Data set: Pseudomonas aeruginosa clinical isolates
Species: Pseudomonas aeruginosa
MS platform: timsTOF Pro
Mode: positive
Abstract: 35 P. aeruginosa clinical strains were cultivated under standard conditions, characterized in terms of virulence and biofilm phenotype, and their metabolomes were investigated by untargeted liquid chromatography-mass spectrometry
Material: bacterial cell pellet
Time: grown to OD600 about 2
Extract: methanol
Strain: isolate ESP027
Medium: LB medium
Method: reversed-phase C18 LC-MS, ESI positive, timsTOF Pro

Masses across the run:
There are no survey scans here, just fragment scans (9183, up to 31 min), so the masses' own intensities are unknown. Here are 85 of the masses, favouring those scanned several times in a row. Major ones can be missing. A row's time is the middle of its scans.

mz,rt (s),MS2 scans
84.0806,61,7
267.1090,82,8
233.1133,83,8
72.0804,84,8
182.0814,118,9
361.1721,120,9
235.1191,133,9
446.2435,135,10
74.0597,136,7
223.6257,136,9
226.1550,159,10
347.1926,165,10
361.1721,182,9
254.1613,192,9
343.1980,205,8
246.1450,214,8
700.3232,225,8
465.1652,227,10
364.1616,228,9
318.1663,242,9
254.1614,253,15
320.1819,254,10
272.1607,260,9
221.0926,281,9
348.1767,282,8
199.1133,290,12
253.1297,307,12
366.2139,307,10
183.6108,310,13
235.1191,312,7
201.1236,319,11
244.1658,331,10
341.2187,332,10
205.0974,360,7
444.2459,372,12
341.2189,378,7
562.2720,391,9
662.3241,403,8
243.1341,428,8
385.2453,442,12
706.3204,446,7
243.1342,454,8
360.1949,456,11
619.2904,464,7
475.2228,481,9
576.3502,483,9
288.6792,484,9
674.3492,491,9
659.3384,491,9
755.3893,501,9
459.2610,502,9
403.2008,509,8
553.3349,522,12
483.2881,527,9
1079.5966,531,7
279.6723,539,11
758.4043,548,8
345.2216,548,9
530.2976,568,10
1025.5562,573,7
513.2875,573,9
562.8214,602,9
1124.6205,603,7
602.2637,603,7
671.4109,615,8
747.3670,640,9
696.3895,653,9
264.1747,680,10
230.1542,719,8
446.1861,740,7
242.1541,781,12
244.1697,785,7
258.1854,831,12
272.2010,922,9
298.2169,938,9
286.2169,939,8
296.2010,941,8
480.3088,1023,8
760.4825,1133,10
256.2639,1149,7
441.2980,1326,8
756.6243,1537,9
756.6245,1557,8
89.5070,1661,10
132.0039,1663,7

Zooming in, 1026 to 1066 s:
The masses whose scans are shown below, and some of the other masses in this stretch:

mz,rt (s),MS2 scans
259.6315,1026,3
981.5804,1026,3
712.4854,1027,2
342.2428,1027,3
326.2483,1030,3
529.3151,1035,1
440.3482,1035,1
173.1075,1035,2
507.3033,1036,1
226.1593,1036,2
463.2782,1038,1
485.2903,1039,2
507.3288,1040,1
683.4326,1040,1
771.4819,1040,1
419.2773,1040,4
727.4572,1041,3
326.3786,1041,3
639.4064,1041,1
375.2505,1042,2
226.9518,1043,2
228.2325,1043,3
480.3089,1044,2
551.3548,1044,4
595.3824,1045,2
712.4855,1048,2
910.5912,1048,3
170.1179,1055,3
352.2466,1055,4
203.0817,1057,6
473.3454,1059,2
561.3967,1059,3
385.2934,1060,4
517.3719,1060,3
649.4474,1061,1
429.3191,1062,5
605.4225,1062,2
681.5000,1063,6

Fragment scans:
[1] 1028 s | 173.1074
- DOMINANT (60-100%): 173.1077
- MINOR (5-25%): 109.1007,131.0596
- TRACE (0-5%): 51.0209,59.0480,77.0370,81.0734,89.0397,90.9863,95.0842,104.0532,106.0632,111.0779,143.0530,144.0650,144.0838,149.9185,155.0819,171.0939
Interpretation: Best ion formula, uncertain: C11H13N2+.

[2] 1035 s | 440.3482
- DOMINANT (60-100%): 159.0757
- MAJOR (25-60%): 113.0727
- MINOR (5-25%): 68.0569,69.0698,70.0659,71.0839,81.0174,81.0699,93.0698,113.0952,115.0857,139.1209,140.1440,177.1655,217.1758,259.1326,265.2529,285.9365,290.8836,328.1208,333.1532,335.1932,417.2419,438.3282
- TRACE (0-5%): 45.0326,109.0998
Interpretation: C24H46N3O4+; most likely C24H45N3O4 as [M+H]+. No structure assigned. Confidence 0.83. Class: Carboxylic acids and derivatives.
Fragment ions: 69.0698 C5H9+; 70.0659 C4H8N+; 81.0699 C6H9+; 93.0698 C7H9+; 140.1440 C9H18N+; 159.0757 C6H11N2O3+; 265.2529 C18H33O+

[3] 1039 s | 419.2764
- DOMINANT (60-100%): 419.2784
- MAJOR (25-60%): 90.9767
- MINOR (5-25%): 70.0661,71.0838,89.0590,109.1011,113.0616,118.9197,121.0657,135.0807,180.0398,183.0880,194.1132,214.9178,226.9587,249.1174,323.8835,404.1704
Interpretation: Small ions: 135.0807 C9H11O+, 109.1011 C8H13+. Formula: undetermined. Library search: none.

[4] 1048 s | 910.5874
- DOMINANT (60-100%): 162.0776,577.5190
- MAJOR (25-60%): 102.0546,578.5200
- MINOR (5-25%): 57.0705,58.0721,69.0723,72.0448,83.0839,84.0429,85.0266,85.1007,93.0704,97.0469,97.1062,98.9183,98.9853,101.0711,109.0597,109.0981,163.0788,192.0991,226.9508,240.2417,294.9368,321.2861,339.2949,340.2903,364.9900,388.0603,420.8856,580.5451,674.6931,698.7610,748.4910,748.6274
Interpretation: Small ions: 162.0776 C7H8N5+, 102.0546 C4H8NO2+, 101.0711 C4H9N2O+, 93.0704 C7H9+, 85.1007 C6H13+, 72.0448 C3H6NO+, 57.0705 C4H9+. Formula: undetermined. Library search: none.

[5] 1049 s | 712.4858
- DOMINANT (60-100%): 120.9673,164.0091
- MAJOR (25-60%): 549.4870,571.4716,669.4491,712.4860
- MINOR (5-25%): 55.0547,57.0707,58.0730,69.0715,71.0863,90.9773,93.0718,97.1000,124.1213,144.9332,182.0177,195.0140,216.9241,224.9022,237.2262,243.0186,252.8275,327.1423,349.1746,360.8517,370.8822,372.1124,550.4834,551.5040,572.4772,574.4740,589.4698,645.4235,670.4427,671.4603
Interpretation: Best ion formula, uncertain: C37H72NNaO8P+. Another ion of the same compound would help confirm this. Confidence 0.58.
Fragment ions: 55.0547 C4H7+; 57.0707 C4H9+; 71.0863 C5H11+; 164.0091 C2H8NNaO4P+; 349.1746 C14H31NaO6P+; 571.4716 C35H64NaO4+; 669.4491 C35H67NaO8P+ (C2H5N lost); 670.4427 C34H66NNaO8P+ (C3H6 lost); 712.4860 precursor

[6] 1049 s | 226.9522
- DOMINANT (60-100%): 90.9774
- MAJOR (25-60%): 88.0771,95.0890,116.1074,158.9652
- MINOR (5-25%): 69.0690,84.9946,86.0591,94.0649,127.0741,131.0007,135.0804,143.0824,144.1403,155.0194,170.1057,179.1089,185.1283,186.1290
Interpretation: Formula: undetermined. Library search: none.

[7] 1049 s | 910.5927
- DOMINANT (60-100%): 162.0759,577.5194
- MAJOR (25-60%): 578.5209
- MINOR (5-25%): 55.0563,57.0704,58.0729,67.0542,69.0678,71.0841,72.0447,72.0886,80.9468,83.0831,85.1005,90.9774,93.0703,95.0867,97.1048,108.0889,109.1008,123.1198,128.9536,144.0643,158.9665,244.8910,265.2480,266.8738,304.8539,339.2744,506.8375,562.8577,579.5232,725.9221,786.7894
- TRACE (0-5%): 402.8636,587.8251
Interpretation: Small ions: 109.1008 C8H13+, 93.0703 C7H9+, 72.0447 C3H6NO+, 67.0542 C5H7+, 57.0704 C4H9+. Formula: undetermined. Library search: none.

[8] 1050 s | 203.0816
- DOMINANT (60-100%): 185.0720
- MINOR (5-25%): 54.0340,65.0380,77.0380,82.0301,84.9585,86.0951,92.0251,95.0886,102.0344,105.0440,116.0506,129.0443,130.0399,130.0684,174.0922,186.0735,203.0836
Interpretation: Likely Vasicinone, O=c1c2ccccc2nc2n1CCC2O (C11H10N2O2, [M+H]+). Confidence 0.82. Class: Diazanaphthalenes. A better scan would help confirm this.
Chance of each structure for C11H10N2O2 [M+H]+: Vasicinone, O=c1c2ccccc2nc2n1CCC2O 0.82; something else 0.18
Fragment ions: 54.0340 C3H4N+; 65.0380 C5H5+; 77.0380 C6H5+ phenyl; 102.0344 C7H4N+; 105.0440 C6H5N2+ (C5H6O2 lost); 116.0506 C8H6N+ (C3H5NO2 lost); 129.0443 C8H5N2+ (C3H6O2 lost); 185.0720 C11H9N2O+ (H2O lost); 203.0836 precursor

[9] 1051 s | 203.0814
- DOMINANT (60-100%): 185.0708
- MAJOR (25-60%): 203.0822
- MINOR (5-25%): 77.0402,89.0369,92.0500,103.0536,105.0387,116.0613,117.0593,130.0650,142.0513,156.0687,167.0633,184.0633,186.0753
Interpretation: Likely Vasicinone, O=c1c2ccccc2nc2n1CCC2O (C11H10N2O2, [M+H]+). Confidence 0.83. Class: Diazanaphthalenes. A better scan would help confirm this.
Chance of each structure for C11H10N2O2 [M+H]+: Vasicinone, O=c1c2ccccc2nc2n1CCC2O 0.83; something else 0.17
Fragment ions: 92.0500 C6H6N+; 103.0536 C8H7+; 130.0650 C9H8N+ (C2H3NO2 lost); 185.0708 C11H9N2O+ (H2O lost); 203.0822 precursor

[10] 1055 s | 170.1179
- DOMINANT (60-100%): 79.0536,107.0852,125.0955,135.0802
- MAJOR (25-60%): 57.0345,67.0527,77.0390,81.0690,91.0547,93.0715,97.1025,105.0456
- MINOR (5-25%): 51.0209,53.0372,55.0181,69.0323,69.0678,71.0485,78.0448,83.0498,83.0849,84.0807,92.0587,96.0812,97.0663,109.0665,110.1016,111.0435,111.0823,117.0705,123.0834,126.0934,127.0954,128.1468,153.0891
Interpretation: The ion is C9H16NO2+. Confidence 0.99.
Fragment ions: 55.0181 C3H3O+; 57.0345 C3H5O+; 71.0485 C4H7O+ (C5H9NO lost); 77.0390 C6H5+; 79.0536 C6H7+ (C3H9NO2 lost); 83.0498 C5H7O+ (C4H9NO lost); 83.0849 C6H11+ (C3H5NO2 lost); 84.0807 C5H10N+ (C4H6O2 lost); 91.0547 C7H7+; 96.0812 C6H10N+ (C3H6O2 lost); 107.0852 C8H11+ (CH5NO2 lost); 111.0435 C6H7O2+ (C3H9N lost); 117.0705 C9H9+ (2 H2O + NH3 lost); 125.0955 C8H13O+ (CH3NO lost); 135.0802 C9H11O+ (H2O + NH3 lost)

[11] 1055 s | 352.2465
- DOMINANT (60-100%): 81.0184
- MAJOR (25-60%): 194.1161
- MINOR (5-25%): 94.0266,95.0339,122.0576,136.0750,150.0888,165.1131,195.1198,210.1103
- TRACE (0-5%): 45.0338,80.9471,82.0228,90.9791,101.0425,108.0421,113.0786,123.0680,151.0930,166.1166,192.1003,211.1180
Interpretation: C18H35NNaO4+; most likely C18H35NO4 as [M+Na]+. No structure assigned. Confidence 0.77.
Chance of each structure for C18H35NO4 [M+Na]+: CCCCCCCCC1OOC(CCCCCCCC(N)=O)O1 (in silico) 0.19; something else 0.81
Fragment ions: 94.0266 C3H5NNaO+; 95.0339 C2H7O4+; 108.0421 C4H7NNaO+; 122.0576 C5H9NNaO+; 136.0750 C8H10NO+; 150.0888 C7H13NNaO+; 165.1131 C7H17O4+; 194.1161 C9H17NNaO2+; 210.1103 C9H17NNaO3+

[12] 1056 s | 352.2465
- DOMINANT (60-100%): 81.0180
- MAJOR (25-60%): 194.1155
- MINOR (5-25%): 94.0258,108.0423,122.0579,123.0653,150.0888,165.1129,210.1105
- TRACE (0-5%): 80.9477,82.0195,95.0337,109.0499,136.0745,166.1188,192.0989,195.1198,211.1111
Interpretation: C18H35NNaO4+; most likely C18H35NO4 as [M+Na]+. No structure assigned. Confidence 0.78.
Chance of each structure for C18H35NO4 [M+Na]+: CCCCCCCCC1OOC(CCCCCCCC(N)=O)O1 (in silico) 0.19; something else 0.81
Fragment ions: 94.0258 C3H5NNaO+; 108.0423 C4H7NNaO+; 122.0579 C5H9NNaO+; 123.0653 C4H11O4+; 150.0888 C7H13NNaO+; 165.1129 C7H17O4+; 194.1155 C9H17NNaO2+; 210.1105 C9H17NNaO3+

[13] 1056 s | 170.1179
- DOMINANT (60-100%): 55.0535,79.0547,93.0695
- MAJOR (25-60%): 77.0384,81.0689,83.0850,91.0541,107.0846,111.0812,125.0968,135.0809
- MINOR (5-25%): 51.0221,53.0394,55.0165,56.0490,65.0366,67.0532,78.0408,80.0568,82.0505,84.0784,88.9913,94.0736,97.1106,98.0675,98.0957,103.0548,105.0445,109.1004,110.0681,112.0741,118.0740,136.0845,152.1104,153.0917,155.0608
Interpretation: The ion is C9H16NO2+. Confidence 0.93.
Fragment ions: 51.0221 C4H3+; 53.0394 C4H5+; 55.0535 C4H7+; 56.0490 C3H6N+; 77.0384 C6H5+; 79.0547 C6H7+ (C3H9NO2 lost); 83.0850 C6H11+ (C3H5NO2 lost); 91.0541 C7H7+; 93.0695 C7H9+ (C2H7NO2 lost); 98.0957 C6H12N+ (C3H4O2 lost); 103.0548 C8H7+; 109.1004 C8H13+ (CH3NO2 lost); 111.0812 C7H11O+ (C2H5NO lost); 125.0968 C8H13O+ (CH3NO lost); 135.0809 C9H11O+ (H2O + NH3 lost); 153.0917 C9H13O2+ (NH3 lost)

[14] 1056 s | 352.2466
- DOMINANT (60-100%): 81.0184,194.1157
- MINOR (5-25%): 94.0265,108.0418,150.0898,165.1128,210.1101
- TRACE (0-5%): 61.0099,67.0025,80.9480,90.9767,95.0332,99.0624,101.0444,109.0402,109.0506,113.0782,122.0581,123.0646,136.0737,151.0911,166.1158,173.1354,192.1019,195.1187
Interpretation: C18H35NNaO4+; most likely C18H35NO4 as [M+Na]+. No structure assigned. Confidence 0.77.
Chance of each structure for C18H35NO4 [M+Na]+: CCCCCCCCC1OOC(CCCCCCCC(N)=O)O1 (in silico) 0.19; something else 0.81
Fragment ions: 94.0265 C3H5NNaO+; 108.0418 C4H7NNaO+; 122.0581 C5H9NNaO+; 150.0898 C7H13NNaO+; 165.1128 C7H17O4+; 194.1157 C9H17NNaO2+; 210.1101 C9H17NNaO3+

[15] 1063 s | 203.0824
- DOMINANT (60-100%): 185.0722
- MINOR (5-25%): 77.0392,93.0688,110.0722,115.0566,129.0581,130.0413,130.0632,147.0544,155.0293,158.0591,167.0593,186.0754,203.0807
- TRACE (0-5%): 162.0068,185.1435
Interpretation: Likely Vasicinone, O=c1c2ccccc2nc2n1CCC2O (C11H10N2O2, [M+H]+). A better scan would help confirm this. Confidence 0.78.
Chance of each structure for C11H10N2O2 [M+H]+: Vasicinone, O=c1c2ccccc2nc2n1CCC2O 0.78; something else 0.22
Fragment ions: 77.0392 C6H5+ phenyl; 130.0413 C9H6O+•; 185.0722 C11H9N2O+ (H2O lost); 203.0807 precursor

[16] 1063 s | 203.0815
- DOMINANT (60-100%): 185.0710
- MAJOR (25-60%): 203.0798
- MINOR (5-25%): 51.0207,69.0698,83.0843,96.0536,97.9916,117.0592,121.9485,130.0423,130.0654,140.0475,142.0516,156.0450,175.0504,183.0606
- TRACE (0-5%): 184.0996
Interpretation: Likely Vasicinone, O=c1c2ccccc2nc2n1CCC2O (C11H10N2O2, [M+H]+). Confidence 0.83. Class: Diazanaphthalenes. A better scan would help confirm this.
Chance of each structure for C11H10N2O2 [M+H]+: Vasicinone, O=c1c2ccccc2nc2n1CCC2O 0.83; something else 0.17
Fragment ions: 130.0654 C9H8N+ (C2H3NO2 lost); 156.0450 C10H6NO+ (CH5NO lost); 175.0504 C9H7N2O2+ (C2H4 lost); 185.0710 C11H9N2O+ (H2O lost); 203.0798 precursor

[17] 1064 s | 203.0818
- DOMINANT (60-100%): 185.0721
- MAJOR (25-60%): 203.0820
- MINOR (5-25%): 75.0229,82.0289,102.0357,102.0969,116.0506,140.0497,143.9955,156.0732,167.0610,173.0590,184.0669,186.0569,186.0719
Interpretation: Likely Vasicinone, O=c1c2ccccc2nc2n1CCC2O (C11H10N2O2, [M+H]+). Confidence 0.83. Class: Diazanaphthalenes. A better scan would help confirm this.
Chance of each structure for C11H10N2O2 [M+H]+: Vasicinone, O=c1c2ccccc2nc2n1CCC2O 0.83; something else 0.17
Fragment ions: 82.0289 C4H4NO+; 116.0506 C8H6N+ (C3H5NO2 lost); 140.0497 C10H6N+ (CH5NO2 lost); 167.0610 C11H7N2+ (2 H2O lost); 185.0721 C11H9N2O+ (H2O lost); 203.0820 precursor

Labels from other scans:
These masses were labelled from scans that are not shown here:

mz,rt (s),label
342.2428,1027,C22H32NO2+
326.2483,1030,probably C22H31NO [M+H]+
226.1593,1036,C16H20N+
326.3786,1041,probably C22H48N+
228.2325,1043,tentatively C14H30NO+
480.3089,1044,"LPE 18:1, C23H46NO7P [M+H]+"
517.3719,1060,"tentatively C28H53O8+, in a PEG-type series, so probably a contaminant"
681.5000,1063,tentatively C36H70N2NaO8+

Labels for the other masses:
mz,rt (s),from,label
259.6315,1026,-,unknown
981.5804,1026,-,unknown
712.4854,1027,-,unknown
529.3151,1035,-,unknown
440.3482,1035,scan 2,probably C24H45N3O4 [M+H]+
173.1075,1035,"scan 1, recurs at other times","tentatively C11H13N2+ (perhaps background, or a peak's tail)"
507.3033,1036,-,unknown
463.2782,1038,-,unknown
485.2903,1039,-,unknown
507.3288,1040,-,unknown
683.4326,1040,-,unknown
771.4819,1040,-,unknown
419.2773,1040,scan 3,unknown
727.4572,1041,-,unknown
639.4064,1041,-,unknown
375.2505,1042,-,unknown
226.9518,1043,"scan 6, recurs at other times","unknown (perhaps background, or a peak's tail)"
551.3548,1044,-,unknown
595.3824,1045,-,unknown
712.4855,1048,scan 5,tentatively C37H72NNaO8P+
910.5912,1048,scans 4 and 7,unknown
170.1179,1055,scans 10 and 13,C9H16NO2+
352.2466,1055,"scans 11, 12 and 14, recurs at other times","probably C18H35NO4 [M+Na]+ (perhaps background, or a peak's tail)"
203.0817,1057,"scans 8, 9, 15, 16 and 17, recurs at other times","likely Vasicinone, C11H10N2O2 [M+H]+ (perhaps background, or a peak's tail)"
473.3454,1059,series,"probably an ethoxylated polymer, in a series 44.026 Da apart in neutral mass"
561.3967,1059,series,"probably an ethoxylated polymer, in a series 44.026 Da apart in neutral mass"
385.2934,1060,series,"probably an ethoxylated polymer, in a series 44.026 Da apart in neutral mass"
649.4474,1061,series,"probably an ethoxylated polymer, in a series 44.026 Da apart in neutral mass"
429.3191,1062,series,"probably an ethoxylated polymer, in a series 44.026 Da apart in neutral mass"
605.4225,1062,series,"probably an ethoxylated polymer, in a series 44.026 Da apart in neutral mass"